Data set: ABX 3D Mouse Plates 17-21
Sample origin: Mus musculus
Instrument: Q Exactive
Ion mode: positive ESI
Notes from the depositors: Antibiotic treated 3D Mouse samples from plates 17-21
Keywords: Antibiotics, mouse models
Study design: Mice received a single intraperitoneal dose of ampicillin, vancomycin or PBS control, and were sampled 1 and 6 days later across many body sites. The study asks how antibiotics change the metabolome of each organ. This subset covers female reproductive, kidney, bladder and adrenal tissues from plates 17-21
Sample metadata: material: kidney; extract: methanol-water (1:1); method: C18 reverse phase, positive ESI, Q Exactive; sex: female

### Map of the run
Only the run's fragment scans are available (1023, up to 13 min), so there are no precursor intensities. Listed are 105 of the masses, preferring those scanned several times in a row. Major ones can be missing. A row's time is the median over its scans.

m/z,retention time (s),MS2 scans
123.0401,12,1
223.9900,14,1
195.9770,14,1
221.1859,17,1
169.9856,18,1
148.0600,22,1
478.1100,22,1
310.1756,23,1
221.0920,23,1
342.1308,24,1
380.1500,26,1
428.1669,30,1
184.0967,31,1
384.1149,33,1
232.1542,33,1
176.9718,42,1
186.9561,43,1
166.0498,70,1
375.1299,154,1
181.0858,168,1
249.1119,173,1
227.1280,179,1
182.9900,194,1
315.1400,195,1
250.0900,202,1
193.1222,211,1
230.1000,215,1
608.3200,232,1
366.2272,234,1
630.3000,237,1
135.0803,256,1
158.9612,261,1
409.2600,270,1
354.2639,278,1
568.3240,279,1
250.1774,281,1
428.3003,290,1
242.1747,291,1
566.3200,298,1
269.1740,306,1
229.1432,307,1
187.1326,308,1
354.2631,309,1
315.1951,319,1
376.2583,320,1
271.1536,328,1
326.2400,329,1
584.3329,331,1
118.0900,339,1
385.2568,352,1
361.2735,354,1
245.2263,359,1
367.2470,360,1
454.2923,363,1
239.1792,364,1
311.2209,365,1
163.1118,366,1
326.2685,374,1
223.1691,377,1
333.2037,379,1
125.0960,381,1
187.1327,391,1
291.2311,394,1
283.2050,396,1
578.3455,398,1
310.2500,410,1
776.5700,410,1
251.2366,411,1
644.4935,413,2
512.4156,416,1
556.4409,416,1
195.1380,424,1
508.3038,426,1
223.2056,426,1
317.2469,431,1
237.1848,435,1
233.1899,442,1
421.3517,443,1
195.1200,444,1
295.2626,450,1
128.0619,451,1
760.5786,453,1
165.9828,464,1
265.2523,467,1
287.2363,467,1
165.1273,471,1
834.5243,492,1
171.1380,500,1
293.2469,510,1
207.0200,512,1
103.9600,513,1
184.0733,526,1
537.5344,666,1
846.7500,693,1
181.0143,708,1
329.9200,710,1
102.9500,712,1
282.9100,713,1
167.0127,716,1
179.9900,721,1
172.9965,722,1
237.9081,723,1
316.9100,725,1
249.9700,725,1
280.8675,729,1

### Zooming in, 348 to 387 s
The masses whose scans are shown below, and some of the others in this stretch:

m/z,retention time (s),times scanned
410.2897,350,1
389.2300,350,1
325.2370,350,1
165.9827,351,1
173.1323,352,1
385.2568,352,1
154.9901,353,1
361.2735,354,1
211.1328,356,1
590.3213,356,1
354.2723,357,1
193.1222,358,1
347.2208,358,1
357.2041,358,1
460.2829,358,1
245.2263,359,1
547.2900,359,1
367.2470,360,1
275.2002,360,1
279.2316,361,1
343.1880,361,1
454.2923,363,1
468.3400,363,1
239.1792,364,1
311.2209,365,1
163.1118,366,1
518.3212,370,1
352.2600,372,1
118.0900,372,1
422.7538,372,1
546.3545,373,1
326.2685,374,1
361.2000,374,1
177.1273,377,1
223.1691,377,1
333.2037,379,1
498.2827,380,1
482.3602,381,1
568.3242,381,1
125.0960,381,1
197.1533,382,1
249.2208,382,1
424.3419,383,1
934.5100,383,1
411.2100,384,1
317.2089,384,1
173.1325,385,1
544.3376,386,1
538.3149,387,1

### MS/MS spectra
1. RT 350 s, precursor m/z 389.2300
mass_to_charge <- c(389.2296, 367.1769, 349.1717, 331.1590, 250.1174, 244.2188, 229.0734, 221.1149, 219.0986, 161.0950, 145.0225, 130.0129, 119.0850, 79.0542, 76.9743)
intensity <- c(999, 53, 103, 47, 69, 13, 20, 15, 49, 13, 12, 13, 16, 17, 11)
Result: The ion is C21H34NaO5+. This scan alone may not settle the call.

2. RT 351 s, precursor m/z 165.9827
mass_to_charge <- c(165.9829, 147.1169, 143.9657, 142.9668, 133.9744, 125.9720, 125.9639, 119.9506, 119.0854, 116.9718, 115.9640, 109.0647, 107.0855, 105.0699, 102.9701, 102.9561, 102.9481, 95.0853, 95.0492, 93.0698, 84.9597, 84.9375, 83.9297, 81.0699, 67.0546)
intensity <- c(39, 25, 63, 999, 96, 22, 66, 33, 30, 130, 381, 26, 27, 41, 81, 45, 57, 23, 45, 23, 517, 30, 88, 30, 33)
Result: Likely inorganic or metal-containing ion.

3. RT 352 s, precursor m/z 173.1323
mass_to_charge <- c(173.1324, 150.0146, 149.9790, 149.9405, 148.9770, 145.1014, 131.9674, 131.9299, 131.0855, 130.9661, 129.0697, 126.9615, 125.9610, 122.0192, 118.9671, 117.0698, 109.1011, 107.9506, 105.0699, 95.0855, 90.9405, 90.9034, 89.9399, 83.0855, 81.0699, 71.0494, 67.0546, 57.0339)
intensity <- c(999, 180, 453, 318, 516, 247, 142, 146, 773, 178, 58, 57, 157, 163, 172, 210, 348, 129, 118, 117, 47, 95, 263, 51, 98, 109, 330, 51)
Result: The ion is C13H17+. This scan alone may not settle the call.

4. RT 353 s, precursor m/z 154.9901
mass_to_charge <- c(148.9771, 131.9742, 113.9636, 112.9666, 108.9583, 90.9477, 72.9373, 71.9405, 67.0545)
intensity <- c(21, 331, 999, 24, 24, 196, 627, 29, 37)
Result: Likely inorganic or metal-containing ion.

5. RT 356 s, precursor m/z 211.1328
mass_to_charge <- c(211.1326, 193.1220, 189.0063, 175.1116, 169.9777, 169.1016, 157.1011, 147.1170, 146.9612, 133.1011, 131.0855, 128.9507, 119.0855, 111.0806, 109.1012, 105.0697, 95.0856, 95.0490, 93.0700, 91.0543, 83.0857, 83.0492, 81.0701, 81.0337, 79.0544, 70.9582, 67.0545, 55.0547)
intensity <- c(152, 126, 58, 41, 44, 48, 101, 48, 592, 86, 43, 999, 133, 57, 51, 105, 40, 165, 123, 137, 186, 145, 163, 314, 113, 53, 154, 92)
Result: Likely formula C12H18O3 ([M+H]+, ion C12H19O3+).
Ranked candidates for C12H18O3 [M+H]+: 2-furan-octanoic acid, O=C(O)CCCCCCCc1ccco1, p=43% | none of these, p=57%
Peaks: 55.0547 C4H7+ | 67.0545 C5H7+ | 79.0544 C6H7+ | 81.0337 C5H5O+ | 81.0701 C6H9+ | 83.0492 C5H7O+ | 83.0857 C6H11+ | 91.0543 C7H7+ | 93.0700 C7H9+ | 95.0490 C6H7O+ | 95.0856 C7H11+ | 105.0697 C8H9+ | 109.1012 C8H13+ | 111.0806 C7H11O+ | 119.0855 C9H11+ (C3H8O3 lost) | 131.0855 C10H11+ | 133.1011 C10H13+ (C2H6O3 lost) | 147.1170 C11H15+ (CH2O2 + H2O lost) | 157.1011 C12H13+ (3 H2O lost) | 175.1116 C12H15O+ (2 H2O lost) | 193.1220 C12H17O2+ (H2O lost) | 211.1326 C12H19O3+ (precursor)

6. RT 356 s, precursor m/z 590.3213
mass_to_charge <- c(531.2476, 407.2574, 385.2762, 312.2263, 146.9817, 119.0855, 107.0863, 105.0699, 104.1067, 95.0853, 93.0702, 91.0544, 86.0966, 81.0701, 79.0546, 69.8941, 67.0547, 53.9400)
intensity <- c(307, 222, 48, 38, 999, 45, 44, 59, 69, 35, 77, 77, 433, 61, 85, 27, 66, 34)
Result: Tentatively the lipid LPC 22:6 (C30H50NO7P, [M+Na]+).
Peaks: 67.0547 C5H7+ | 79.0546 C6H7+ | 81.0701 C6H9+ | 86.0966 C5H12N+ | 91.0544 C7H7+ | 93.0702 C7H9+ | 104.1067 C5H14NO+ | 105.0699 C8H9+ | 107.0863 C8H11+ | 119.0855 C9H11+ | 146.9817 C2H5NaO4P+ | 407.2574 C27H35O3+ | 531.2476 C27H41NaO7P+ (C3H9N lost)

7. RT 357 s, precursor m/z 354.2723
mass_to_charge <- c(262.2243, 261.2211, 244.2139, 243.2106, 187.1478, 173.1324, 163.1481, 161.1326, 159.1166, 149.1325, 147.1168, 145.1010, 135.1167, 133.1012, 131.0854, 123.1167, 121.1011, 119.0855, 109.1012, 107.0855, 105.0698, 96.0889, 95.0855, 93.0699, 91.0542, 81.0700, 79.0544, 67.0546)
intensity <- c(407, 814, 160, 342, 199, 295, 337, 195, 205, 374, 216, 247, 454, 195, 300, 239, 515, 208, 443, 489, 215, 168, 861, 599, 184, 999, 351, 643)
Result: Small ions: 149.1325 C11H17+, 147.1168 C11H15+, 145.1010 C11H13+, 135.1167 C10H15+, 133.1012 C10H13+, 131.0854 C10H11+, 123.1167 C9H15+, 121.1011 C9H13+, 119.0855 C9H11+, 109.1012 C8H13+, 107.0855 C8H11+, 105.0698 C8H9+, 95.0855 C7H11+, 93.0699 C7H9+, 91.0542 C7H7+, 81.0700 C6H9+, 79.0544 C6H7+, 67.0546 C5H7+. Possible markers: 91.0542 (benzyl or tropylium).

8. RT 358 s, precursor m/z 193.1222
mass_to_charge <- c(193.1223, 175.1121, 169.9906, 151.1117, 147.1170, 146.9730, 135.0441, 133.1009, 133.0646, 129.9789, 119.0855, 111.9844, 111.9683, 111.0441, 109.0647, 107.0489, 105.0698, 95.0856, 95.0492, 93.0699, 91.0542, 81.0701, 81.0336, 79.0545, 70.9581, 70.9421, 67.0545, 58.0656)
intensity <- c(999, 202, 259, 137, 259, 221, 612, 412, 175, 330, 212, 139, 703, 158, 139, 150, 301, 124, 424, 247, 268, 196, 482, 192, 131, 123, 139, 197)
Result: Comes out with scan 5, and together they fit one molecule, C12H18O3, as [M+H]+ there and [M+H-H2O]+ here. So this ion is probably C12H17O2+.
Peaks: 67.0545 C5H7+ | 79.0545 C6H7+ | 81.0336 C5H5O+ | 81.0701 C6H9+ | 91.0542 C7H7+ | 93.0699 C7H9+ | 95.0492 C6H7O+ (C6H10O lost) | 95.0856 C7H11+ (C5H6O2 lost) | 105.0698 C8H9+ (C4H8O2 lost) | 107.0489 C7H7O+ (C5H10O lost) | 109.0647 C7H9O+ (C5H8O lost) | 111.0441 C6H7O2+ (C6H10 lost) | 119.0855 C9H11+ (C3H6O2 lost) | 133.0646 C9H9O+ (C3H8O lost) | 133.1009 C10H13+ (C2H4O2 lost) | 135.0441 C8H7O2+ (C4H10 lost) | 147.1170 C11H15+ (CH2O2 lost) | 151.1117 C10H15O+ (C2H2O lost) | 175.1121 C12H15O+ (H2O lost) | 193.1223 C12H17O2+ (precursor)

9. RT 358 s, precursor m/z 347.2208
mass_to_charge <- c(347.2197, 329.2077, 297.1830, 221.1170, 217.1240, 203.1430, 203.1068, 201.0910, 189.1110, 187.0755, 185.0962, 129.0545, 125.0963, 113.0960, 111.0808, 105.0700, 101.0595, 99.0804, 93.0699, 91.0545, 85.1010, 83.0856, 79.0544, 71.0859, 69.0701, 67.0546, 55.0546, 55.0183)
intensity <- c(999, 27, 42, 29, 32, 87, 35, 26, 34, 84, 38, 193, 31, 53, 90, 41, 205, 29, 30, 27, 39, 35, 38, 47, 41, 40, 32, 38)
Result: Tentative composition C21H31O4+. This scan alone may not settle the call.
Ranked candidates for C21H32O5 [M+H-H2O]+: CCCCCC(=O)C=CC1C(O)CC(=O)C1CC=CCCCC(=O)OC, p=14% | none of these, p=86%
Peaks: 55.0183 C3H3O+ | 55.0546 C4H7+ | 67.0546 C5H7+ | 69.0701 C5H9+ | 71.0859 C5H11+ | 79.0544 C6H7+ | 83.0856 C6H11+ | 85.1010 C6H13+ | 91.0545 C7H7+ | 93.0699 C7H9+ | 99.0804 C6H11O+ | 101.0595 C5H9O2+ | 105.0700 C8H9+ | 111.0808 C7H11O+ | 113.0960 C7H13O+ | 125.0963 C8H13O+ | 129.0545 C6H9O3+ | 185.0962 C13H13O+ | 187.0755 C12H11O2+ | 189.1110 C9H17O4+ | 201.0910 C13H13O2+ | 203.1068 C13H15O2+ | 203.1430 C14H19O+ | 221.1170 C13H17O3+ | 347.2197 C21H31O4+ (precursor)

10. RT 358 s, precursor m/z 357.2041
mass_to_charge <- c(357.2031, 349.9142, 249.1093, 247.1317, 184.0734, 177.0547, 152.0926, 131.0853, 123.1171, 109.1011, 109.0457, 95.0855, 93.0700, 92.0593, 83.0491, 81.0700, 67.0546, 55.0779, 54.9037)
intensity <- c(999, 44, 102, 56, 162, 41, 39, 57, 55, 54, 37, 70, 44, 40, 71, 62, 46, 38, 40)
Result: Small ions: 152.0926 C6H10N5+, 131.0853 C10H11+, 123.1171 C9H15+, 109.1011 C8H13+, 95.0855 C7H11+, 93.0700 C7H9+, 83.0491 C5H7O+, 81.0700 C6H9+, 67.0546 C5H7+.

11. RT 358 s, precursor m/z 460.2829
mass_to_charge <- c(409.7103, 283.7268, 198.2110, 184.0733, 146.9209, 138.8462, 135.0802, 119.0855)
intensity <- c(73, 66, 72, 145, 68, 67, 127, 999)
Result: Small ions: 135.0802 C9H11O+, 119.0855 C9H11+.

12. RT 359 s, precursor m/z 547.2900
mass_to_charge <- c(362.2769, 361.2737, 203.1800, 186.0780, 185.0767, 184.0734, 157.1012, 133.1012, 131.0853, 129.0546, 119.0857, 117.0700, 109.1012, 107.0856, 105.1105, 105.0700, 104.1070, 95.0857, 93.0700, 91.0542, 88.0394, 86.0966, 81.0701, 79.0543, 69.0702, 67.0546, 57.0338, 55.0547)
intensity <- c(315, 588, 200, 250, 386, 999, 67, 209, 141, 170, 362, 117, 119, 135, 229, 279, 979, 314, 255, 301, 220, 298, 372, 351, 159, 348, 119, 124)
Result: Small ions: 157.1012 C12H13+, 133.1012 C10H13+, 131.0853 C10H11+, 129.0546 C6H9O3+, 119.0857 C9H11+, 117.0700 C9H9+, 109.1012 C8H13+, 107.0856 C8H11+, 105.0700 C8H9+, 104.1070 C5H14NO+, 95.0857 C7H11+, 93.0700 C7H9+, 91.0542 C7H7+, 88.0394 C3H6NO2+, 86.0966 C5H12N+, 81.0701 C6H9+, 79.0543 C6H7+, 69.0702 C5H9+, 67.0546 C5H7+, 57.0338 C3H5O+, 55.0547 C4H7+. Possible markers: 104.1070 (choline), 91.0542 (benzyl or tropylium).

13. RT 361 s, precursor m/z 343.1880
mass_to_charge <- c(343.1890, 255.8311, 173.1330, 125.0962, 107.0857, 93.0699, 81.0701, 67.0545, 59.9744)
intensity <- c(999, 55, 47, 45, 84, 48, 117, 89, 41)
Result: The ion is C19H28NaO4+. Another ion of the same compound would help confirm this.
Peaks: 67.0545 C5H7+ | 81.0701 C6H9+ | 93.0699 C7H9+ | 107.0857 C8H11+ | 125.0962 C8H13O+ | 173.1330 C13H17+ | 343.1890 C19H28NaO4+ (precursor)

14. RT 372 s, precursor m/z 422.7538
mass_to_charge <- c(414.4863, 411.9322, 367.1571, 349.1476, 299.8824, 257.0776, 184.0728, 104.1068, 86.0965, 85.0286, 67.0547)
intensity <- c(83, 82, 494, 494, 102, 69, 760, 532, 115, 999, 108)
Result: Small ions: 104.1068 C5H14NO+, 86.0965 C5H12N+, 85.0286 C4H5O2+, 67.0547 C5H7+. Possible markers: 104.1068 (choline).

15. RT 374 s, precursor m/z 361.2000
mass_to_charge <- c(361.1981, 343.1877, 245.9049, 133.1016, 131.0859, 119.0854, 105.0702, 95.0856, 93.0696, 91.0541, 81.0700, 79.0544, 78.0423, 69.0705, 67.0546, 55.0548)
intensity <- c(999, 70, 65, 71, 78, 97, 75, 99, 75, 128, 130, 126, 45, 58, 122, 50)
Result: Tentative composition C19H30NaO5+.
Peaks: 55.0548 C4H7+ | 67.0546 C5H7+ | 69.0705 C5H9+ | 79.0544 C6H7+ | 81.0700 C6H9+ | 91.0541 C7H7+ | 93.0696 C7H9+ | 95.0856 C7H11+ | 105.0702 C8H9+ | 119.0854 C9H11+ | 131.0859 C10H11+ | 133.1016 C10H13+ | 343.1877 C19H28NaO4+ (H2O lost) | 361.1981 C19H30NaO5+ (precursor)

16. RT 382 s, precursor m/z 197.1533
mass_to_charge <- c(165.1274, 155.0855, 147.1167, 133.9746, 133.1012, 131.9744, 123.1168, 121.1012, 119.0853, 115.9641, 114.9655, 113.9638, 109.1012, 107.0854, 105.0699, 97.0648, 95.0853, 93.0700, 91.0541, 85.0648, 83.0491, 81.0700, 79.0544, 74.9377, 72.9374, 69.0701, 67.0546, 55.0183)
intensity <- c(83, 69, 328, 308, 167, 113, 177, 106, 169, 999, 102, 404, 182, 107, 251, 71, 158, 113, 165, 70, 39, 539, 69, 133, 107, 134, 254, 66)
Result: The ion is C12H21O2+.
Peaks: 55.0183 C3H3O+ | 67.0546 C5H7+ | 69.0701 C5H9+ | 79.0544 C6H7+ | 81.0700 C6H9+ | 85.0648 C5H9O+ | 91.0541 C7H7+ | 93.0700 C7H9+ | 95.0853 C7H11+ | 97.0648 C6H9O+ | 105.0699 C8H9+ | 107.0854 C8H11+ (C4H10O2 lost) | 109.1012 C8H13+ (C4H8O2 lost) | 119.0853 C9H11+ | 121.1012 C9H13+ (C3H8O2 lost) | 123.1168 C9H15+ (C3H6O2 lost) | 133.1012 C10H13+ | 147.1167 C11H15+ | 165.1274 C11H17O+ (CH4O lost)

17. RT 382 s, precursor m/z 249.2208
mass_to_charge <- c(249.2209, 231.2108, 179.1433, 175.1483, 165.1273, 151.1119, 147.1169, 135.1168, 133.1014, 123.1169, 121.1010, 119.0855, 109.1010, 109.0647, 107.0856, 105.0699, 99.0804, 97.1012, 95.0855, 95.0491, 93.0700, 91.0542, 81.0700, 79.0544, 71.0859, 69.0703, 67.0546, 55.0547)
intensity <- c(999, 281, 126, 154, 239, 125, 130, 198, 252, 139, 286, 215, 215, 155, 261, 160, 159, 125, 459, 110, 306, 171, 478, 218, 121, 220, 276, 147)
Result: Level 3: related to FA 18:4, with -CO (-27.9949 Da). That gives C17H28O ([M+H]+). Treat the relationship as a lead only.
Peaks: 55.0547 C4H7+ | 67.0546 C5H7+ | 69.0703 C5H9+ | 71.0859 C5H11+ | 79.0544 C6H7+ | 81.0700 C6H9+ | 91.0542 C7H7+ | 93.0700 C7H9+ | 95.0491 C6H7O+ | 95.0855 C7H11+ | 97.1012 C7H13+ | 99.0804 C6H11O+ | 105.0699 C8H9+ | 107.0856 C8H11+ | 109.0647 C7H9O+ | 109.1010 C8H13+ | 119.0855 C9H11+ | 121.1010 C9H13+ | 123.1169 C9H15+ | 133.1014 C10H13+ | 135.1168 C10H15+ | 147.1169 C11H15+ | 151.1119 C10H15O+ (C7H14 lost) | 165.1273 C11H17O+ (C6H12 lost) | 175.1483 C13H19+ (C4H10O lost) | 179.1433 C12H19O+ (C5H10 lost) | 231.2108 C17H27+ (H2O lost) | 249.2209 C17H29O+ (precursor)

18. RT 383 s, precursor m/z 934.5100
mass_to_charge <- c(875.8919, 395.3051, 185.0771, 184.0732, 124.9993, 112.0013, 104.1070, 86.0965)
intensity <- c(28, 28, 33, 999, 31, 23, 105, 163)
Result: Small ions: 104.1070 C5H14NO+, 86.0965 C5H12N+.

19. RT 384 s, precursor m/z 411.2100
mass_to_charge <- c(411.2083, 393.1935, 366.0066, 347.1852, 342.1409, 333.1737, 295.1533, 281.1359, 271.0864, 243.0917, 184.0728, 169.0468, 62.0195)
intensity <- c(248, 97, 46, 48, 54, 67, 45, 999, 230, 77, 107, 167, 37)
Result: Formula candidates: C18H32N2NaO7+, score 0.12.

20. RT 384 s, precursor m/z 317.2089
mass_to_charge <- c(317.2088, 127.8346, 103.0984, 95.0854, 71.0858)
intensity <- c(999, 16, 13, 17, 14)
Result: The ion is C18H30NaO3+. Another ion of the same compound would help confirm this.
Peaks: 71.0858 C5H11+ | 95.0854 C7H11+ | 317.2088 C18H30NaO3+ (precursor)

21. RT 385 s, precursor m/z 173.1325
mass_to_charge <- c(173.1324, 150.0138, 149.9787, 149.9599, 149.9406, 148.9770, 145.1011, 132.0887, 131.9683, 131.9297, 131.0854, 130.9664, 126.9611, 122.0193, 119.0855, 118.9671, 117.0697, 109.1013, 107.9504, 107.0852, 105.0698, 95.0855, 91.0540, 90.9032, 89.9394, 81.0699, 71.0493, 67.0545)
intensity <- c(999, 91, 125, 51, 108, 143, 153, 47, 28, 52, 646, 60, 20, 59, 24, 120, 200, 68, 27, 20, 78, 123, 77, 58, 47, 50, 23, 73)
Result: The ion is C13H17+. This scan alone may not settle the call.
Peaks: 67.0545 C5H7+ | 81.0699 C6H9+ (C7H8 lost) | 91.0540 C7H7+ (C6H10 lost) | 95.0855 C7H11+ (C6H6 lost) | 105.0698 C8H9+ (C5H8 lost) | 109.1013 C8H13+ (C5H4 lost) | 117.0697 C9H9+ (C4H8 lost) | 131.0854 C10H11+ (C3H6 lost) | 145.1011 C11H13+ (C2H4 lost) | 173.1324 C13H17+ (precursor)

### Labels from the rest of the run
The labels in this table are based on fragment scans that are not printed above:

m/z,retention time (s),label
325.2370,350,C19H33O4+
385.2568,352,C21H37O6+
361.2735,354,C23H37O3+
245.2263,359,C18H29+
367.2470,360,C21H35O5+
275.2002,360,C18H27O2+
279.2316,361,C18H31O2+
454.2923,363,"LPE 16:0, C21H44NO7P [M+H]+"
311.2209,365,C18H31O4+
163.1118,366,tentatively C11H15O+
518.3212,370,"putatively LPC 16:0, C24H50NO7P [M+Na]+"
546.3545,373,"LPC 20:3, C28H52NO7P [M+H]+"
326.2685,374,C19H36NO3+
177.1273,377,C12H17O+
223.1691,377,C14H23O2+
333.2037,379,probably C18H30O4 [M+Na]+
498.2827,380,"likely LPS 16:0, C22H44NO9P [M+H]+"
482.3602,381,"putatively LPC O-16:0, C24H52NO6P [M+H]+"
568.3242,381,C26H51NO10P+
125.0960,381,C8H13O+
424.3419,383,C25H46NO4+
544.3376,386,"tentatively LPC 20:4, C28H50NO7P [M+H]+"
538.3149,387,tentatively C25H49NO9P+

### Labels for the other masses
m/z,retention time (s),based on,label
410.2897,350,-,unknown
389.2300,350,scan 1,probably C21H34NaO5+
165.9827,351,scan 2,probably an inorganic or metal-containing ion
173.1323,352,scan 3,probably C13H17+
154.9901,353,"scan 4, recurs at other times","probably an inorganic or metal-containing ion (perhaps background, or a peak's tail)"
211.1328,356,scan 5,probably C12H18O3 [M+H]+
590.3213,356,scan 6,"tentatively LPC 22:6, C30H50NO7P [M+Na]+"
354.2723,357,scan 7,unknown
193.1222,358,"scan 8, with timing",probably [M+H-H2O]+ of the molecule that gives 211.1328 (C12H18O3)
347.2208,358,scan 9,tentatively C21H31O4+
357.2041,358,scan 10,unknown
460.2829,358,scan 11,unknown
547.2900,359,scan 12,unknown
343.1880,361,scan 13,probably C19H28NaO4+
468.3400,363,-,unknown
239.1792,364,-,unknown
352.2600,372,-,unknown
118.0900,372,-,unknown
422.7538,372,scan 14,unknown
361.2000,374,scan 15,tentatively C19H30NaO5+
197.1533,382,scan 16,C12H21O2+
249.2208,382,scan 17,probably C17H28O [M+H]+
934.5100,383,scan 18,unknown
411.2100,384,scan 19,unknown
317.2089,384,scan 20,probably C18H30NaO3+
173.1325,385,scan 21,probably C13H17+

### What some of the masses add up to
- At 356 s, 2 masses probably come from one molecule, C12H18O3: 211.1328 [M+H]+ and 193.1222 [M+H-H2O]+.